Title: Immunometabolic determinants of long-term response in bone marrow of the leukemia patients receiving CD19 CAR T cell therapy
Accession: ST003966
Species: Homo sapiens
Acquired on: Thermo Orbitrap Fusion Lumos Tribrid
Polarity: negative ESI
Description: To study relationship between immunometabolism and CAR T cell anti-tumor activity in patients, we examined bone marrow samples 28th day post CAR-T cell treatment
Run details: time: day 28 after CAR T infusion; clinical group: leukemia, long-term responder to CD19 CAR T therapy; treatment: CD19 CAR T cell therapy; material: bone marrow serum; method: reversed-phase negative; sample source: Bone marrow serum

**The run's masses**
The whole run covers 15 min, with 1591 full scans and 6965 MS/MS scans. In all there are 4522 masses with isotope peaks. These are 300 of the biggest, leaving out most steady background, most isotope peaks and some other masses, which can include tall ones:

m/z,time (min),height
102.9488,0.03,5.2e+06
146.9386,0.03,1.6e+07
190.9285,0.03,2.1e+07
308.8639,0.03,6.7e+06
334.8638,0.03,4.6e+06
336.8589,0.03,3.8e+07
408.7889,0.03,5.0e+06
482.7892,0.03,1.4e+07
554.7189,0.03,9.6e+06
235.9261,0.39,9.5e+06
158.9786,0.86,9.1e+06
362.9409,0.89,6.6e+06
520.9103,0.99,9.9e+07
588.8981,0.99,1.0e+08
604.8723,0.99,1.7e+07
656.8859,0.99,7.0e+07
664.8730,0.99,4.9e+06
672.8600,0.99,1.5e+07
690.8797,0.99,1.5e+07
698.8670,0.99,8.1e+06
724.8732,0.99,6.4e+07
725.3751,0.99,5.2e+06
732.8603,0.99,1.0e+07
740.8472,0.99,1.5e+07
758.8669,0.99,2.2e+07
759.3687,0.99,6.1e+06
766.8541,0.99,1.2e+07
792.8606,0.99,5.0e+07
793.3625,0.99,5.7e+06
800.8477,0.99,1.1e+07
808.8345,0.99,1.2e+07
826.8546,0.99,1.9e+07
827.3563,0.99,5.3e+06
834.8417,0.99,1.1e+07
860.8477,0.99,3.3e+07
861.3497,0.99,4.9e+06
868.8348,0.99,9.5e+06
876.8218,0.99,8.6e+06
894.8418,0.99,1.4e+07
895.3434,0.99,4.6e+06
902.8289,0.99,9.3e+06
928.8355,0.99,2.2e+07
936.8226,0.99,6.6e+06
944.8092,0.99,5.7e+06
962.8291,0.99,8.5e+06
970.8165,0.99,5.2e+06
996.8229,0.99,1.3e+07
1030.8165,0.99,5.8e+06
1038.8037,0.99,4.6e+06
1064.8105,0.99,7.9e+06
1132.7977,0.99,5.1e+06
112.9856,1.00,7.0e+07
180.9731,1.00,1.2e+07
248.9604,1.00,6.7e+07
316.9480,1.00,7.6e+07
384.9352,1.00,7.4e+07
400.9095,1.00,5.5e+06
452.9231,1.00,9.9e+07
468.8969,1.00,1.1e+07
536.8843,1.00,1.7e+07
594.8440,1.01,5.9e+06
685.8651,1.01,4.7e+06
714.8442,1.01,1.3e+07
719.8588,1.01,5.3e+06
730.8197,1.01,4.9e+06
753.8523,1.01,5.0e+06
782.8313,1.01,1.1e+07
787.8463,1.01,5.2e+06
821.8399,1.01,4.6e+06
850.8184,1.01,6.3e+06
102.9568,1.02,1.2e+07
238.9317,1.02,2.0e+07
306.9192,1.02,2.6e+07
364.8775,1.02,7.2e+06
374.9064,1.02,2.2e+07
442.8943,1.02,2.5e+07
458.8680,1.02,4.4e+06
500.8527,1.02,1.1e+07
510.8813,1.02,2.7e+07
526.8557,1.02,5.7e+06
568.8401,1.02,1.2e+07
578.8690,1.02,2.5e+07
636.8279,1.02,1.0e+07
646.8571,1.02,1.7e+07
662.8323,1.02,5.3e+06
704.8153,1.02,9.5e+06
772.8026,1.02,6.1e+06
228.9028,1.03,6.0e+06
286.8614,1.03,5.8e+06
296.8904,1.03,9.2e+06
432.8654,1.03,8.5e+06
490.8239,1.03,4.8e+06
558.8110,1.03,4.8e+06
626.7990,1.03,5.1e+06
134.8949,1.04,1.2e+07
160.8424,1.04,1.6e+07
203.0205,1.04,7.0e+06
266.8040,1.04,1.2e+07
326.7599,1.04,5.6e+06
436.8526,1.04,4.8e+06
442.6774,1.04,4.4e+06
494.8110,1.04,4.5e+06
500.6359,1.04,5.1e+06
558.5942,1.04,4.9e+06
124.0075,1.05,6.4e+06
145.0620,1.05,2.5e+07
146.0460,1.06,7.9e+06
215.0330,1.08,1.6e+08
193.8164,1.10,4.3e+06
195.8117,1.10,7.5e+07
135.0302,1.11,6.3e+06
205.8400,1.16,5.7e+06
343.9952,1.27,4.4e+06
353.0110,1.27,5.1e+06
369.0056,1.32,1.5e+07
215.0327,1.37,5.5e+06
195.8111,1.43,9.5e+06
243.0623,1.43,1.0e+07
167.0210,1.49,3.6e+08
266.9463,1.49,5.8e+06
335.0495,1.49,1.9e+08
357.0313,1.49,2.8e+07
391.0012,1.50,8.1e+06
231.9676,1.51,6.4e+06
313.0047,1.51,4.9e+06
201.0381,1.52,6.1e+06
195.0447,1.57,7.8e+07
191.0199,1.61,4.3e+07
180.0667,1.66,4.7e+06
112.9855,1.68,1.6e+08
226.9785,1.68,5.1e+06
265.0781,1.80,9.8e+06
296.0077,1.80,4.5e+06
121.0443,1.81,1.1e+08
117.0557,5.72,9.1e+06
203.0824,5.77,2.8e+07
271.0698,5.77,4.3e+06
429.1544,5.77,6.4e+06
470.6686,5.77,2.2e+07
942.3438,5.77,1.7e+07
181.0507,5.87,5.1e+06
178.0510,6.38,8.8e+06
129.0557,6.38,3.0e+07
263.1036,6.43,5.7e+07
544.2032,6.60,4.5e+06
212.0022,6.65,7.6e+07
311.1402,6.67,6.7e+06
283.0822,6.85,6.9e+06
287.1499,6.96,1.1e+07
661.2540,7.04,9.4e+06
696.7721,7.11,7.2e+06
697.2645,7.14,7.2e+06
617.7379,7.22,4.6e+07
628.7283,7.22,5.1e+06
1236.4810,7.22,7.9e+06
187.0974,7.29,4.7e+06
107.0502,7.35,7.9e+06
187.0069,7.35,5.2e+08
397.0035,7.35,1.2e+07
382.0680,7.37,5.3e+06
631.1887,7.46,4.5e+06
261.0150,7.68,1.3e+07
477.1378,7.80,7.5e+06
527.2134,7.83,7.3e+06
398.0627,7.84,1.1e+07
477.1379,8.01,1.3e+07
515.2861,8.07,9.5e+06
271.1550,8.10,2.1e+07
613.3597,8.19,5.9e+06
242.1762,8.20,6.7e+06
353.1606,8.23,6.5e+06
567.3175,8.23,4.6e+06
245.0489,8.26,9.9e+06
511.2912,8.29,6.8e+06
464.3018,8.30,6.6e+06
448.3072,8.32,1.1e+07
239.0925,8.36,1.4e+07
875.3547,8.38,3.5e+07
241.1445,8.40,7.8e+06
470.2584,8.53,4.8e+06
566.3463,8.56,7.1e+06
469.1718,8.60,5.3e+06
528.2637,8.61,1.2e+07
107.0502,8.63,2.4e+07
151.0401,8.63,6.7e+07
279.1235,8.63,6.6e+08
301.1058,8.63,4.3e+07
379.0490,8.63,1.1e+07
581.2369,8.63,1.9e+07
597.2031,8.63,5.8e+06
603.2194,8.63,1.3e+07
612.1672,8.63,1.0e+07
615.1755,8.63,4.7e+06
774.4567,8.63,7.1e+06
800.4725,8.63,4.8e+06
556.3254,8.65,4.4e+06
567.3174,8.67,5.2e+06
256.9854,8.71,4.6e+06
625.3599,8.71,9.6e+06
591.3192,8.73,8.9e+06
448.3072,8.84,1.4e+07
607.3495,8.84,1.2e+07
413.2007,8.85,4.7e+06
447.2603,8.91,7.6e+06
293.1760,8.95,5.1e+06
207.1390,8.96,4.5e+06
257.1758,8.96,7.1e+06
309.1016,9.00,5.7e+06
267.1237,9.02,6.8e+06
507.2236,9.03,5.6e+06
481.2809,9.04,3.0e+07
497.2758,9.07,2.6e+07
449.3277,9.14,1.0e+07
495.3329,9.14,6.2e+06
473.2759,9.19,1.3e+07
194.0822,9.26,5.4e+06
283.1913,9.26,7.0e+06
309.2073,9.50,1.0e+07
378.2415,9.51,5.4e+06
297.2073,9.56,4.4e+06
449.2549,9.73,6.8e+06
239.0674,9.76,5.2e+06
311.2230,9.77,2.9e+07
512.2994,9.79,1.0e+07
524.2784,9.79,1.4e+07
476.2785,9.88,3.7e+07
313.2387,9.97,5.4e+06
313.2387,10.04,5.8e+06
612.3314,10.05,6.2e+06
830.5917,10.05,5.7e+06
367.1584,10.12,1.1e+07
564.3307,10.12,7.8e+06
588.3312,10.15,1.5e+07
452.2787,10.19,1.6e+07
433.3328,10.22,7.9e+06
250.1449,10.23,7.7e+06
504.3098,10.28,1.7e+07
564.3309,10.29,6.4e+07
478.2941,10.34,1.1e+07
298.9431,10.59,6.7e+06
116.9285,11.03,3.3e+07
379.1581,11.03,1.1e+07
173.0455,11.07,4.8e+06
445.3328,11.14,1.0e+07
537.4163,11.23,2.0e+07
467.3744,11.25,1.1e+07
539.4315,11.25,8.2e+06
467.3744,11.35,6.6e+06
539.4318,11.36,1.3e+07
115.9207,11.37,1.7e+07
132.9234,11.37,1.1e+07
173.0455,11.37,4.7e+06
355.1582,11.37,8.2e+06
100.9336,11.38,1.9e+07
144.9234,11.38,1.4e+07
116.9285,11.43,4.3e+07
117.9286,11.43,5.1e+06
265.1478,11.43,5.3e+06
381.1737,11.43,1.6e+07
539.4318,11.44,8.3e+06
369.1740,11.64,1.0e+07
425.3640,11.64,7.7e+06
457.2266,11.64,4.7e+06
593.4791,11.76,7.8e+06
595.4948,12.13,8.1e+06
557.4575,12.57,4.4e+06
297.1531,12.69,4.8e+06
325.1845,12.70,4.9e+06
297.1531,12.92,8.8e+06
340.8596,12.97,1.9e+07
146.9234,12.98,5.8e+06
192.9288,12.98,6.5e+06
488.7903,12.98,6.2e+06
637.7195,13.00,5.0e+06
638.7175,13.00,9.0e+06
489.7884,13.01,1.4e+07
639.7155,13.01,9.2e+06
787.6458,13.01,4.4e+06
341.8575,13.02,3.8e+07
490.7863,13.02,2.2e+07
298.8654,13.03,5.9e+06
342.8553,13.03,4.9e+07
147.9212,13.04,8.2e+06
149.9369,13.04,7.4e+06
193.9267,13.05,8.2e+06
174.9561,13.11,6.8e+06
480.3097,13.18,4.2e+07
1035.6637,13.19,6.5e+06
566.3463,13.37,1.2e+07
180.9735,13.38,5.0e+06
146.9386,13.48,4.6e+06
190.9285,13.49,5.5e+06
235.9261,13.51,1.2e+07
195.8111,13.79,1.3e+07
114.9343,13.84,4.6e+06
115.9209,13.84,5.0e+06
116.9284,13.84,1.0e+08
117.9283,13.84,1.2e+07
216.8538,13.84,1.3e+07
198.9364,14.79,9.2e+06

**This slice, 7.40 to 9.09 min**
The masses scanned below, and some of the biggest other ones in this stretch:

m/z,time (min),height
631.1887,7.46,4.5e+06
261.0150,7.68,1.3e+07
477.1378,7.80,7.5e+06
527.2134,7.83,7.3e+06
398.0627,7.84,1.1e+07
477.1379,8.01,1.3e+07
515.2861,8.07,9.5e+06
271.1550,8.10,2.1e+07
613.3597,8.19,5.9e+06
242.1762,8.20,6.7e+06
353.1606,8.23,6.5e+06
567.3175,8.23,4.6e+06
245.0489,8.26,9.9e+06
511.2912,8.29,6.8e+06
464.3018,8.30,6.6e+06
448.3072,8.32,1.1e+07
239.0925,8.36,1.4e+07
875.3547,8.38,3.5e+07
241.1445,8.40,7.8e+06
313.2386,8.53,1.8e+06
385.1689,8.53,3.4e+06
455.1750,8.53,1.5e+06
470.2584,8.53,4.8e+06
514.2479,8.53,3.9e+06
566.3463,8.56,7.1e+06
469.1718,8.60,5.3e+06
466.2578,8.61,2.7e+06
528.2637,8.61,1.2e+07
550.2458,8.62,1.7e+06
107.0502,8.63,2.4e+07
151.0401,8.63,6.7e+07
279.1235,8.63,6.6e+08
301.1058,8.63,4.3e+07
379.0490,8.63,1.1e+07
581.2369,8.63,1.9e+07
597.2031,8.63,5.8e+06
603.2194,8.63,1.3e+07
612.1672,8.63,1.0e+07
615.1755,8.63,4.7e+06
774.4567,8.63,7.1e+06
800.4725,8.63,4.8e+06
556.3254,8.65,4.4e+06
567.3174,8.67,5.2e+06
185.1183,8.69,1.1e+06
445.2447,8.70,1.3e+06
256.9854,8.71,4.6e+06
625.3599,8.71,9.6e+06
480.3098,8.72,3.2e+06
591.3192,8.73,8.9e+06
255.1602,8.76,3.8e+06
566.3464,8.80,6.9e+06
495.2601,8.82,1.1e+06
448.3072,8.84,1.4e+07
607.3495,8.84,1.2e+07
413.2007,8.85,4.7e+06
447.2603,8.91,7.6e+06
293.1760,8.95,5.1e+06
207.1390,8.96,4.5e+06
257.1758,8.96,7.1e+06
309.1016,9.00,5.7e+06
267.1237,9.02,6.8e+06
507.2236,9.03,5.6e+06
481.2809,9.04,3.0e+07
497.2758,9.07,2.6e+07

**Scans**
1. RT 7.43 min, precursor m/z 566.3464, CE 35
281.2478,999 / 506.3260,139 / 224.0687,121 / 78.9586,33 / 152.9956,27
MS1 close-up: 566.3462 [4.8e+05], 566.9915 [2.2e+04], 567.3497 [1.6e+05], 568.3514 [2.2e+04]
C27H53NO9P-; most likely C26H52NO7P as [M+HCOO]-. No structure assigned. Estimated probability 0.98. Class: Glycerophospholipids.
Fragment ions:
281.2478 C18H33O2-
224.0687 C7H15NO5P-

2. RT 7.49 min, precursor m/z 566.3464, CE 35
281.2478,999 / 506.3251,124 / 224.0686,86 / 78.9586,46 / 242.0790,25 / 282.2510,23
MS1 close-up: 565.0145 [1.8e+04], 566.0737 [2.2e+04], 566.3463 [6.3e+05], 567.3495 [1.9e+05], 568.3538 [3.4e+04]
[M+HCOO]- of LPC 18:1, C26H52NO7P (rule-based lipid annotation).
Fragment ions:
281.2478 C18H33O2-
224.0686 C7H15NO5P-
78.9586 O3P-

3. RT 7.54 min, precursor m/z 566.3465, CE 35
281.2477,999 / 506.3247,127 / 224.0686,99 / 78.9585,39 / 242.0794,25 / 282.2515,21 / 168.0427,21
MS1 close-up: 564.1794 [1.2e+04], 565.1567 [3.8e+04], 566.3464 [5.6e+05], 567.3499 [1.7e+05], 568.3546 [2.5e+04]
[M+HCOO]- of LPC 18:1, C26H52NO7P (rule-based lipid annotation).
Fragment ions:
281.2477 C18H33O2-
224.0686 C7H15NO5P-

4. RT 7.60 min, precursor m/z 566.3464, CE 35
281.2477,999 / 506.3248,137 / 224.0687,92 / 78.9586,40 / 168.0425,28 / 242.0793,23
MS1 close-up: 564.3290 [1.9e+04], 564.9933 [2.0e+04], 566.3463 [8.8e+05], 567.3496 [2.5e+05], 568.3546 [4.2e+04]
lysophosphatidylcholine; LPC 18:1; C26H52NO7P; [M+HCOO]-. Double-bond position and branching are not determined.
Fragment ions:
281.2477 C18H33O2-
224.0687 C7H15NO5P-
78.9586 O3P-

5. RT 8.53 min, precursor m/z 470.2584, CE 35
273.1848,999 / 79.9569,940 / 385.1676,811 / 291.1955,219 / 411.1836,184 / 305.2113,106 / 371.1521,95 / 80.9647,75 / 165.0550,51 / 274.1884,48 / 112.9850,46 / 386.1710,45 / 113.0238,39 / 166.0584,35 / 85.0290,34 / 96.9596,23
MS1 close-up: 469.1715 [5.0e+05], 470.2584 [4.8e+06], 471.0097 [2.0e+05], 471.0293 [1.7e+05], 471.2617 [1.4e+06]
Ion C24H40NO6S-; neutral C24H41NO6S, RDBE 5; structure open.
Fragment ions:
411.1836 C21H31O6S-
385.1676 C19H29O6S-
371.1521 C18H27O6S-
305.2113 C19H29O3-
291.1955 C18H27O3-
273.1848 C18H25O2-
165.0550 C9H9O3-
80.9647 HO3S-

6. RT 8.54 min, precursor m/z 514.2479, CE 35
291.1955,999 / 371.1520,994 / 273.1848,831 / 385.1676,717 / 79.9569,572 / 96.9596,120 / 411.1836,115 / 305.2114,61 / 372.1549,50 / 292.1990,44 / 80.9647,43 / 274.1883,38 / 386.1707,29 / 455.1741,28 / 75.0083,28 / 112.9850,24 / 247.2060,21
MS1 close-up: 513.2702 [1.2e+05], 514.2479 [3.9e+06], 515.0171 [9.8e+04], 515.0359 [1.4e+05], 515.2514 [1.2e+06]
Ranked ion formulas (unconfirmed): C25H40NO8S- 0.68. The first would be C25H41NO8S as [M-H]-. Under C25H40NO8S-: fragment formulas: 411.1836 C21H31O6S-, 385.1676 C19H29O6S-, 371.1520 C18H27O6S-, 305.2114 C19H29O3-, 291.1955 C18H27O3-, 273.1848 C18H25O2-, 96.9596 HO4S-, 80.9647 HO3S-. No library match.

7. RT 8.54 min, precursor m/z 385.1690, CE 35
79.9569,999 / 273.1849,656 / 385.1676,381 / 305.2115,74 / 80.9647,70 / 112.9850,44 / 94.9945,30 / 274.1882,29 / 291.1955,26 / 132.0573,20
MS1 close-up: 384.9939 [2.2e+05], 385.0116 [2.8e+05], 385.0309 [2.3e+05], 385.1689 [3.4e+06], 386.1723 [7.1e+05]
Appears at about the same time as scan 5, which has this ion among its fragments, so it may be a piece formed before the scan. From this scan alone: Ion formula probably C19H29O6S-. Estimated probability 0.69. Class: Steroids and steroid derivatives. This scan alone may not settle the call.
Fragment ions:
385.1676 C19H29O6S- (precursor)
305.2115 C19H29O3-
273.1849 C18H25O2-
80.9647 HO3S-
Structure candidates for C19H30O6S [M-H]-, most likely first:
CC12CCC(OS(=O)(=O)O)CC1=CCC1C2CCC2(C)C(O)C(O)CC12, p=0.08
11-beta-Hydroxyandrosterone-3-sulfate, CC12CC(O)C3C(CCC4CC(OS(=O)(=O)O)CCC43C)C1CCC2=O, p=0.07
not listed, p=0.85

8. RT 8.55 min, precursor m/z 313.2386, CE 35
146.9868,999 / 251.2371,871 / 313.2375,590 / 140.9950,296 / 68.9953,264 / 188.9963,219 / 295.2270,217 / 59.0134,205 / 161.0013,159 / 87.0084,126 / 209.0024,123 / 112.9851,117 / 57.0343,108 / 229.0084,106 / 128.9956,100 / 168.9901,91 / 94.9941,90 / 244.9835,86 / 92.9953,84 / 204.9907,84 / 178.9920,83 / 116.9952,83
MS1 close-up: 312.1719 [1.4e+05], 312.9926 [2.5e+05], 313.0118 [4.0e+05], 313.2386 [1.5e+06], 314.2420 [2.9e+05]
Composition C18H33O4-; not identified further. Some main peaks are unassigned, so the spectrum may be mixed.

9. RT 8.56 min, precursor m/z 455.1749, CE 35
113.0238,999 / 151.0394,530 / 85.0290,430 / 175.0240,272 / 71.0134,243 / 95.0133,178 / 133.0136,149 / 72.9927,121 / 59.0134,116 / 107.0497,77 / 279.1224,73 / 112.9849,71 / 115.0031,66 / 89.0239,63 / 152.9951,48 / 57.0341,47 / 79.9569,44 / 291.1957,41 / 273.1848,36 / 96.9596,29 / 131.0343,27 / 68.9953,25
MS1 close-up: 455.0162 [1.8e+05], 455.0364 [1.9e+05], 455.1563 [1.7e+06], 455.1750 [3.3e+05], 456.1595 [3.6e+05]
Ranked ion formulas (unconfirmed): C22H31O8S- 0.82. The first would be C22H32O8S as [M-H]-. Under C22H31O8S-: assigned product ions: 291.1957 C18H27O3-, 279.1224 C15H19O5-, 175.0240 C6H7O6-, 151.0394 C8H7O3-, 133.0136 C4H5O5-, 115.0031 C4H3O4-, 113.0238 C5H5O3-, 107.0497 C7H7O-, 95.0133 C5H3O2-, 89.0239 C3H5O3-, 85.0290 C4H5O2-, 72.9927 C2HO3-, 71.0134 C3H3O2-, 59.0134 C2H3O2-, 57.0341 C3H5O-. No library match. The spectrum may be mixed.

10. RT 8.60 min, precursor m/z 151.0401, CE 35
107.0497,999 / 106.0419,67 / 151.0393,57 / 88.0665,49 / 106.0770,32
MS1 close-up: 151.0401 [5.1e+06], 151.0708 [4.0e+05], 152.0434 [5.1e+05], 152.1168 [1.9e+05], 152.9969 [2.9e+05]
Composition C8H7O3-; not identified further. Estimated probability 1.00.
Fragment ions:
151.0393 C8H7O3- (precursor)
107.0497 C7H7O-

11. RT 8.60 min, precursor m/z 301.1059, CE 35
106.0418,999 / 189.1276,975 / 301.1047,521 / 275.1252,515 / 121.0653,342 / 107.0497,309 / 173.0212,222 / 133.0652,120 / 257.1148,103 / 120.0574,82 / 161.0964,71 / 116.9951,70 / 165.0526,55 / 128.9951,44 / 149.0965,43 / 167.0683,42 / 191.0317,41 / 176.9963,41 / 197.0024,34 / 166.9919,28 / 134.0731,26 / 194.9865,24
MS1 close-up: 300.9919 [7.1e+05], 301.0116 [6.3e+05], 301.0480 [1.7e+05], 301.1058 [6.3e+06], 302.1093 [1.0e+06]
C15H18NaO5-; most likely C15H20O5 as [M+Na-2H]-. No structure assigned. This ion alone may not settle the call. Estimated probability 0.92.
Fragment ions:
301.1047 C15H18NaO5- (precursor)
257.1148 C14H18NaO3-
191.0317 C8H8NaO4-
189.1276 C13H17O-
173.0212 C8H6NaO3-
167.0683 C7H12NaO3-
165.0526 C7H10NaO3-
161.0964 C11H13O-
149.0965 C10H13O-
133.0652 C9H9O-
121.0653 C8H9O-
107.0497 C7H7O-
106.0418 C7H6O-•

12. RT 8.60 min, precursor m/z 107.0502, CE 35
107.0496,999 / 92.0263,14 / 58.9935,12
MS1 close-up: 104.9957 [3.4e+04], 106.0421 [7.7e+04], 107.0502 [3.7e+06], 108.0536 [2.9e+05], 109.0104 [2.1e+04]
Appears at about the same time as scan 11, which has this ion among its fragments, so it may be a piece broken off in the ion source. Going by this scan only: Composition C7H7O-; not identified further. This scan alone may not settle the call. Estimated probability 0.98.
Fragment ions:
107.0496 C7H7O- (precursor)
92.0263 C6H4O-•

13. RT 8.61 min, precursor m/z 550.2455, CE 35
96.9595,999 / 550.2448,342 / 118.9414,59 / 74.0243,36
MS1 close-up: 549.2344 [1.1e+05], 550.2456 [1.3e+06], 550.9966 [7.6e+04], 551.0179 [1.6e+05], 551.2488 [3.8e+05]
C26H41NNaO8S-; most likely C26H43NO8S as [M+Na-2H]-. No structure assigned. Estimated probability 0.92. Class: Steroids and steroid derivatives. This ion alone may not settle the call.
Fragment ions:
550.2448 C26H41NNaO8S- (precursor)
96.9595 HO4S-

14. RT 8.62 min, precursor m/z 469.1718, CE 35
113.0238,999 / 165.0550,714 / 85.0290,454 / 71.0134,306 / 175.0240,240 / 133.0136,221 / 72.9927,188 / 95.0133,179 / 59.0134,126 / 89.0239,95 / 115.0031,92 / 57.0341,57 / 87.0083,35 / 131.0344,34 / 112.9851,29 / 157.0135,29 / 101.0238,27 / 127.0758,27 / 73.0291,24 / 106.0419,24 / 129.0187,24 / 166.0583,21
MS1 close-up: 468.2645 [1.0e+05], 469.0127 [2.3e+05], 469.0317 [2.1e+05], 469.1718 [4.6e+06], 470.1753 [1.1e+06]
C22H29O11-; most likely C22H30O11 as [M-H]-. No structure assigned. Estimated probability 0.95.
Fragment ions:
175.0240 C6H7O6-
165.0550 C9H9O3-
133.0136 C4H5O5-
115.0031 C4H3O4-
113.0238 C5H5O3-
95.0133 C5H3O2-
89.0239 C3H5O3-
85.0290 C4H5O2-
72.9927 C2HO3-
71.0134 C3H3O2-
59.0134 C2H3O2-
57.0341 C3H5O-

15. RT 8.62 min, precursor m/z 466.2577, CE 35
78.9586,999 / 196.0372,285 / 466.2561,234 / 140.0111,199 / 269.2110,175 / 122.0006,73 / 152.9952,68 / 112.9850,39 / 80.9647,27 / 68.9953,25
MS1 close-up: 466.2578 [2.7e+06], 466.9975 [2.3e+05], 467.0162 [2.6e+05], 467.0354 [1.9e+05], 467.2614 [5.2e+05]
C21H41NO8P-; most likely C21H42NO8P as [M-H]-. No structure assigned. Estimated probability 0.97.
Fragment ions:
466.2561 C21H41NO8P- (precursor)
269.2110 C16H29O3-
196.0372 C5H11NO5P-
152.9952 C3H6O5P-
140.0111 C2H7NO4P-
122.0006 C2H5NO3P-
78.9586 O3P-

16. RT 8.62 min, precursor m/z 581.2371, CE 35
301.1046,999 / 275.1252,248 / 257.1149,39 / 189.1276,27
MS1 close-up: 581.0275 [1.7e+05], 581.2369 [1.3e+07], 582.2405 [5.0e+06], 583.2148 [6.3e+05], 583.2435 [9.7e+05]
Appears at about the same time as scan 11, and together they fit one molecule, C15H20O5, as [M+Na-2H]- there and [2M+Na-2H]- here. Without that clue: Ranked ion formulas (unconfirmed): C25H42O13P- 0.65. The first would be C25H43O13P as [M-H]-. Under C25H42O13P-: fragment formulas: 301.1046 C10H22O8P-, 275.1252 C9H24O7P-. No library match.

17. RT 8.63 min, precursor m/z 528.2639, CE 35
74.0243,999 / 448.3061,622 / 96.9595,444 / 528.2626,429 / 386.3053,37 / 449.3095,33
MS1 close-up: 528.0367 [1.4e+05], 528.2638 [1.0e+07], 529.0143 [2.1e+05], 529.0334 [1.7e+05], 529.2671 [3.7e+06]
Appears at about the same time as scan 13, and together they fit one molecule, C26H43NO8S, as [M+Na-2H]- there and [M-H]- here. [M-H]- of C26H43NO8S; a weak lead is CC(CCC(=O)NCC(=O)O)C1CCC2C3C(O)CC4CC(OS(=O)(=O)O)CCC4(C)C3CCC12C or something close to it. Estimated probability 0.51. Class: Steroids and steroid derivatives.
Fragment ions:
528.2626 C26H42NO8S- (precursor)
96.9595 HO4S-
74.0243 C2H4NO2-
Structure candidates for C26H43NO8S [M-H]-, most likely first:
CC(CCC(=O)NCC(=O)O)C1CCC2C3C(O)CC4CC(OS(=O)(=O)O)CCC4(C)C3CCC12C, p=0.25
glycochenodeoxycholic acid 7-sulfate, CC(CCC(=O)NCC(=O)O)C1CCC2C3C(OS(=O)(=O)O)CC4CC(O)CCC4(C)C3CCC12C, p=0.12
glycodeoxycholic acid 3-sulfate, CC(CCC(=O)NCC(=O)O)C1CCC2C3CCC4CC(OS(=O)(=O)O)CCC4(C)C3CC(O)C12C, p=0.05
not listed, p=0.58

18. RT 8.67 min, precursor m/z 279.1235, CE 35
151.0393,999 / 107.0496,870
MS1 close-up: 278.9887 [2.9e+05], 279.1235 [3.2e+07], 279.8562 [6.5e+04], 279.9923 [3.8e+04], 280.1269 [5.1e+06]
Elutes with scan 11, and together they fit one molecule, C15H20O5, as [M+Na-2H]- there and [M-H]- here. The ion is then C15H19O5-.
Fragment ions:
151.0393 C8H7O3-
107.0496 C7H7O-
Structure candidates for C15H20O5 [M-H]-, most likely first:
3-(4-carboxy-4-methylpentoxy)-4-methylbenzoic acid, Cc1ccc(C(=O)O)cc1OCCCC(C)(C)C(=O)O, p=0.28
not listed, p=0.72

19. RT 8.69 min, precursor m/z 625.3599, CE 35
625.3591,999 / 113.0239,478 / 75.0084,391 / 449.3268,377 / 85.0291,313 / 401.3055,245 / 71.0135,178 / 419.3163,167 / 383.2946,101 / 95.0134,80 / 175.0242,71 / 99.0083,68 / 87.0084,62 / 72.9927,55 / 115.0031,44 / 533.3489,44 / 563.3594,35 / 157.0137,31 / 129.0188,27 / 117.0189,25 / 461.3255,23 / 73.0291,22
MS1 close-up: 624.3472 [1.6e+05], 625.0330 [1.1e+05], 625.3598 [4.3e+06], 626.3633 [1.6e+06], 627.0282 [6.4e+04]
C33H53O11-; most likely C33H54O11 as [M-H]-. No structure assigned. Estimated probability 0.97.
Fragment ions:
625.3591 C33H53O11- (precursor)
461.3255 C28H45O5-
383.2946 C26H39O2-
175.0242 C6H7O6-
157.0137 C6H5O5-
129.0188 C5H5O4-
117.0189 C4H5O4-
115.0031 C4H3O4-
113.0239 C5H5O3-
99.0083 C4H3O3-
95.0134 C5H3O2-
87.0084 C3H3O3-
85.0291 C4H5O2-
75.0084 C2H3O3-
73.0291 C3H5O2-
72.9927 C2HO3-
71.0135 C3H3O2-

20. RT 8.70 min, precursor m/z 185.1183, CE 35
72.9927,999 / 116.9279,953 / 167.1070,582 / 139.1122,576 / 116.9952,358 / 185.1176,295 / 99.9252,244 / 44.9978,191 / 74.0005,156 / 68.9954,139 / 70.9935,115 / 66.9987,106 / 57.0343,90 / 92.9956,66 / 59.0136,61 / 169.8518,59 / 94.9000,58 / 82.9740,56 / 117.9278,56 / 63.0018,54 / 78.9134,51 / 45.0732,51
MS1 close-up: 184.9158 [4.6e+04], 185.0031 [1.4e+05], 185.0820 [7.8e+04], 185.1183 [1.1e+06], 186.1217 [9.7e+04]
Composition C10H17O3-; not identified further. Estimated probability 0.94.
Fragment ions:
185.1176 C10H17O3- (precursor)
167.1070 C10H15O2-
139.1122 C9H15O-
72.9927 C2HO3-
59.0136 C2H3O2-
57.0343 C3H5O-
44.9978 CHO2-

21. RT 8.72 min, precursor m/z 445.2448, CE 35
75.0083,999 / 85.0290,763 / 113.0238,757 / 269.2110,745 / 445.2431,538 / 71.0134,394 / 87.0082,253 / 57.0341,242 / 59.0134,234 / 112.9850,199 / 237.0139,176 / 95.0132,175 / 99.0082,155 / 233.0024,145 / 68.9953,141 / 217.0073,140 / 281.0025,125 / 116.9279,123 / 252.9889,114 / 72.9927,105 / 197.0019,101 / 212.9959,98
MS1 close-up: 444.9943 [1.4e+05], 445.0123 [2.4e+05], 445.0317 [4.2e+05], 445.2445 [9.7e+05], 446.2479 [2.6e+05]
Ion formula probably C22H37O9-. Estimated probability 0.57.
Fragment ions:
445.2431 C22H37O9- (precursor)
269.2110 C16H29O3-
113.0238 C5H5O3-
99.0082 C4H3O3-
95.0132 C5H3O2-
87.0082 C3H3O3-
85.0290 C4H5O2-
75.0083 C2H3O3-
72.9927 C2HO3-
71.0134 C3H3O2-
59.0134 C2H3O2-
57.0341 C3H5O-

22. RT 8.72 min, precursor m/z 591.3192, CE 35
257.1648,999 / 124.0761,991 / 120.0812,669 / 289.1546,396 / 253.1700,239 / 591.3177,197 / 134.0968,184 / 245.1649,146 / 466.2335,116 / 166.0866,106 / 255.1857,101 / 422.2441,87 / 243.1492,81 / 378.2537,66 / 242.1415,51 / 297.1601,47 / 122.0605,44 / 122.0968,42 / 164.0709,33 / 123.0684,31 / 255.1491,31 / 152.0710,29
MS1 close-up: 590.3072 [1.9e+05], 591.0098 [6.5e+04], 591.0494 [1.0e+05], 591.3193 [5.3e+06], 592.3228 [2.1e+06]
C33H43N4O6-; most likely C33H44N4O6 as [M-H]-. No structure assigned. Estimated probability 0.99.
Fragment ions:
591.3177 C33H43N4O6- (precursor)
378.2537 C24H32N3O-
297.1601 C18H21N2O2-
289.1546 C16H21N2O3-
257.1648 C16H21N2O-
255.1857 C17H23N2-
253.1700 C17H21N2-
245.1649 C15H21N2O-
243.1492 C15H19N2O-
166.0866 C9H12NO2-
134.0968 C9H12N-
124.0761 C7H10NO-
122.0968 C8H12N-
122.0605 C7H8NO-
120.0812 C8H10N-
Structure candidates for C33H44N4O6 [M-H]-, most likely first:
Urobilinogen, CCC1=C(C)C(Cc2[nH]c(Cc3[nH]c(CC4NC(=O)C(C)=C4CC)c(C)c3CCC(=O)O)c(CCC(=O)O)c2C)NC1=O, p=0.43
CCC1=C(C)C(Cc2[nH]c(Cc3[nH]c(CC4NC(=O)C(CC)=C4C)c(C)c3CCC(=O)O)c(CCC(=O)O)c2C)NC1=O, p=0.06
not listed, p=0.51

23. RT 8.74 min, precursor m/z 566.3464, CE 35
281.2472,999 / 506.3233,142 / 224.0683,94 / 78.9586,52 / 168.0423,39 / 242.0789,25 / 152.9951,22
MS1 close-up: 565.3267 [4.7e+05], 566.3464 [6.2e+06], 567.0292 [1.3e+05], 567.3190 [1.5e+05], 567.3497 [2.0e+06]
Level 3: LPC 18:1 | C26H52NO7P | [M+HCOO]-.
Fragment ions:
506.3233 C25H49NO7P-
281.2472 C18H33O2-
224.0683 C7H15NO5P-
78.9586 O3P-

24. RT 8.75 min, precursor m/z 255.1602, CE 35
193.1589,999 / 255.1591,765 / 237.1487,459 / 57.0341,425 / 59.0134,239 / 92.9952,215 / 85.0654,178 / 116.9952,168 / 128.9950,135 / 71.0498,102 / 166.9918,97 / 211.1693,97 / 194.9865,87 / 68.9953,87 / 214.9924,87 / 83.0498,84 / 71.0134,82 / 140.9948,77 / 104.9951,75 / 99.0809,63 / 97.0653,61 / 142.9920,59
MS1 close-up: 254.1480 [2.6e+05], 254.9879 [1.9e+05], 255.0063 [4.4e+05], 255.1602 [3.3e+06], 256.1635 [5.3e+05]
Composition C14H23O4-; not identified further. Estimated probability 0.99.
Fragment ions:
255.1591 C14H23O4- (precursor)
237.1487 C14H21O3-
211.1693 C13H23O2-
193.1589 C13H21O-
99.0809 C6H11O-
97.0653 C6H9O-
85.0654 C5H9O-
83.0498 C5H7O-
71.0498 C4H7O-
71.0134 C3H3O2-
59.0134 C2H3O2-
57.0341 C3H5O-

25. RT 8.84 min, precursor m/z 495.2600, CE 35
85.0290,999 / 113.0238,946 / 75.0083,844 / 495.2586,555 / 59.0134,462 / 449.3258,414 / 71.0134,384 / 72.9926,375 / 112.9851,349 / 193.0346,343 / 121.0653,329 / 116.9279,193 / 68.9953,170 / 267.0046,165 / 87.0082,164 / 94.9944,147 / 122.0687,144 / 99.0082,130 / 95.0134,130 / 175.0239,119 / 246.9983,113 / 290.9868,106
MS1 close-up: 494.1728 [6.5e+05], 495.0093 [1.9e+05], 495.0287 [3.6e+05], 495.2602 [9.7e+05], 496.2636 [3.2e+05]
C26H39O9-; most likely C26H40O9 as [M-H]-. No structure assigned. Estimated probability 0.91.
Fragment ions:
495.2586 C26H39O9- (precursor)
193.0346 C6H9O7-
175.0239 C6H7O6-
121.0653 C8H9O-
113.0238 C5H5O3-
99.0082 C4H3O3-
95.0134 C5H3O2-
87.0082 C3H3O3-
85.0290 C4H5O2-
75.0083 C2H3O3-
72.9926 C2HO3-
71.0134 C3H3O2-
59.0134 C2H3O2-
Structure candidates for C26H40O9 [M-H]-, most likely first:
O=C(O)CCCC=CCC=CCC=CCC=CCCCCCOC1OC(C(=O)O)C(O)C(O)C1O, p=0.10
not listed, p=0.90

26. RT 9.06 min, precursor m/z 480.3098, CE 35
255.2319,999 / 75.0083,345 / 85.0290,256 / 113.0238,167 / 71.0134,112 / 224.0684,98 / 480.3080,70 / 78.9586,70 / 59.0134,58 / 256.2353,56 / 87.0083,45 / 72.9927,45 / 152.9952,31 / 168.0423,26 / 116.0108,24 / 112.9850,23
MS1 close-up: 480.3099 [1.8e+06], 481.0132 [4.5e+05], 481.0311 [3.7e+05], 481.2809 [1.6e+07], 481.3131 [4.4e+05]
Composition C23H47NO7P-; not identified further. Estimated probability 1.00.
Fragment ions:
480.3080 C23H47NO7P- (precursor)
255.2319 C16H31O2-
224.0684 C7H15NO5P-
113.0238 C5H5O3-
87.0083 C3H3O3-
85.0290 C4H5O2-
78.9586 O3P-
75.0083 C2H3O3-
72.9927 C2HO3-
71.0134 C3H3O2-
59.0134 C2H3O2-

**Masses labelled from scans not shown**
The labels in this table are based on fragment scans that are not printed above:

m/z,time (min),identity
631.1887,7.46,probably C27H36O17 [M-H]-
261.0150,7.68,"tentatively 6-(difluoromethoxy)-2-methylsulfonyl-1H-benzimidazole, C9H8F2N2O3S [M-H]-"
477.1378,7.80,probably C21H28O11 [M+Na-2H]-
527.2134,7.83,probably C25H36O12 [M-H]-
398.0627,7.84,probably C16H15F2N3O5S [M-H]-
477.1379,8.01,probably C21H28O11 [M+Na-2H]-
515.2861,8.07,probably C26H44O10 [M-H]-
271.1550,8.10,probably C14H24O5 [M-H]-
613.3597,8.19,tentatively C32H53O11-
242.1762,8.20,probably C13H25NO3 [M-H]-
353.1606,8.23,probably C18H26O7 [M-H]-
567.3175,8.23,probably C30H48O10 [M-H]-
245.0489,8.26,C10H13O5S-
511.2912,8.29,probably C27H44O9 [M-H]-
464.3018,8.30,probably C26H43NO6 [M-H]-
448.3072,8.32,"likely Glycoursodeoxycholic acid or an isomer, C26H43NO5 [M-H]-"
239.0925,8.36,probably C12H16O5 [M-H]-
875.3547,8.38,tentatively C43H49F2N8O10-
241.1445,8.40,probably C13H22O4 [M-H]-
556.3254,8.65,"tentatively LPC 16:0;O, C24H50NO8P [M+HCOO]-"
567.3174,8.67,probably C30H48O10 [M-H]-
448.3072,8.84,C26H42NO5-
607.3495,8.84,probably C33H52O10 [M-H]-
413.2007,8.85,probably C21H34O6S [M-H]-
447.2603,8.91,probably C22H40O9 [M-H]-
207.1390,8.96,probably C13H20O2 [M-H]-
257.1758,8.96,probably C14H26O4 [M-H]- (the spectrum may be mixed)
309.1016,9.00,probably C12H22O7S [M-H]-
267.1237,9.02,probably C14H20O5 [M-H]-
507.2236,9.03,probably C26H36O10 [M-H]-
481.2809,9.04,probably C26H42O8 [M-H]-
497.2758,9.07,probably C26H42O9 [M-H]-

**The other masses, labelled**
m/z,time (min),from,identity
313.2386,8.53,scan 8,probably C18H33O4- (the spectrum may be mixed)
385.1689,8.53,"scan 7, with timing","C19H29O6S-, probably an in-source fragment of the molecule that gives 470.2584 (C24H40NO6S-)"
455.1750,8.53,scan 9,unknown
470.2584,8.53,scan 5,C24H40NO6S-
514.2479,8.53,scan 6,unknown
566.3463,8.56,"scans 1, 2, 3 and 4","LPC 18:1, C26H52NO7P [M+HCOO]-"
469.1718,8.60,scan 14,probably C22H30O11 [M-H]-
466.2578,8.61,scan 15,probably C21H42NO8P [M-H]-
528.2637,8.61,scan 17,"tentatively CC(CCC(=O)NCC(=O)O)C1CCC2C3C(O)CC4CC(OS(=O)(=O)O)CCC4(C)C3CCC12C or an isomer, C26H43NO8S [M-H]-"
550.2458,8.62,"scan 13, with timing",probably [M+Na-2H]- of the molecule that gives 528.2637 (C26H43NO8S)
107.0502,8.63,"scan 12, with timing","C7H7O-, probably an in-source fragment of the molecule that gives 279.1235 (C15H20O5)"
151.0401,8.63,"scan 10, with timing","C8H7O3-, probably an in-source fragment of the molecule that gives 279.1235 (C15H20O5)"
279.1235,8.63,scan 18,probably C15H20O5 [M-H]-
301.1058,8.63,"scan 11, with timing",probably [M+Na-2H]- of the molecule that gives 279.1235 (C15H20O5)
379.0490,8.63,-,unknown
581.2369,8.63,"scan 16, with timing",probably [2M+Na-2H]- of the molecule that gives 279.1235 (C15H20O5)
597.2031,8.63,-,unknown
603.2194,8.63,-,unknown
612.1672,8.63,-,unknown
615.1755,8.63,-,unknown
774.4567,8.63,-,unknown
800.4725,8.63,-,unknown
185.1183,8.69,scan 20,C10H17O3-
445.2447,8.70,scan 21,tentatively C22H37O9-
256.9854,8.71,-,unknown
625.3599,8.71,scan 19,probably C33H54O11 [M-H]-
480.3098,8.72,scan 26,C23H47NO7P-
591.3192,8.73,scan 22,probably C33H44N4O6 [M-H]-
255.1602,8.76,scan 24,C14H23O4-
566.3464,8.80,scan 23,"LPC 18:1, C26H52NO7P [M+HCOO]-"
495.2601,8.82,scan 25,probably C26H40O9 [M-H]-
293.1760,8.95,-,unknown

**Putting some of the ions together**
- At 8.61 min, 2 masses probably come from one molecule, tentatively CC(CCC(=O)NCC(=O)O)C1CCC2C3C(O)CC4CC(OS(=O)(=O)O)CCC4(C)C3CCC12C or an isomer (C26H43NO8S): 528.2637 [M-H]- and 550.2458 [M+Na-2H]-.
- At 8.63 min, 5 masses probably come from one molecule, C15H20O5: 279.1235 [M-H]-, 301.1058 [M+Na-2H]-, 581.2369 [2M+Na-2H]-, 107.0502 fragment and 151.0401 fragment.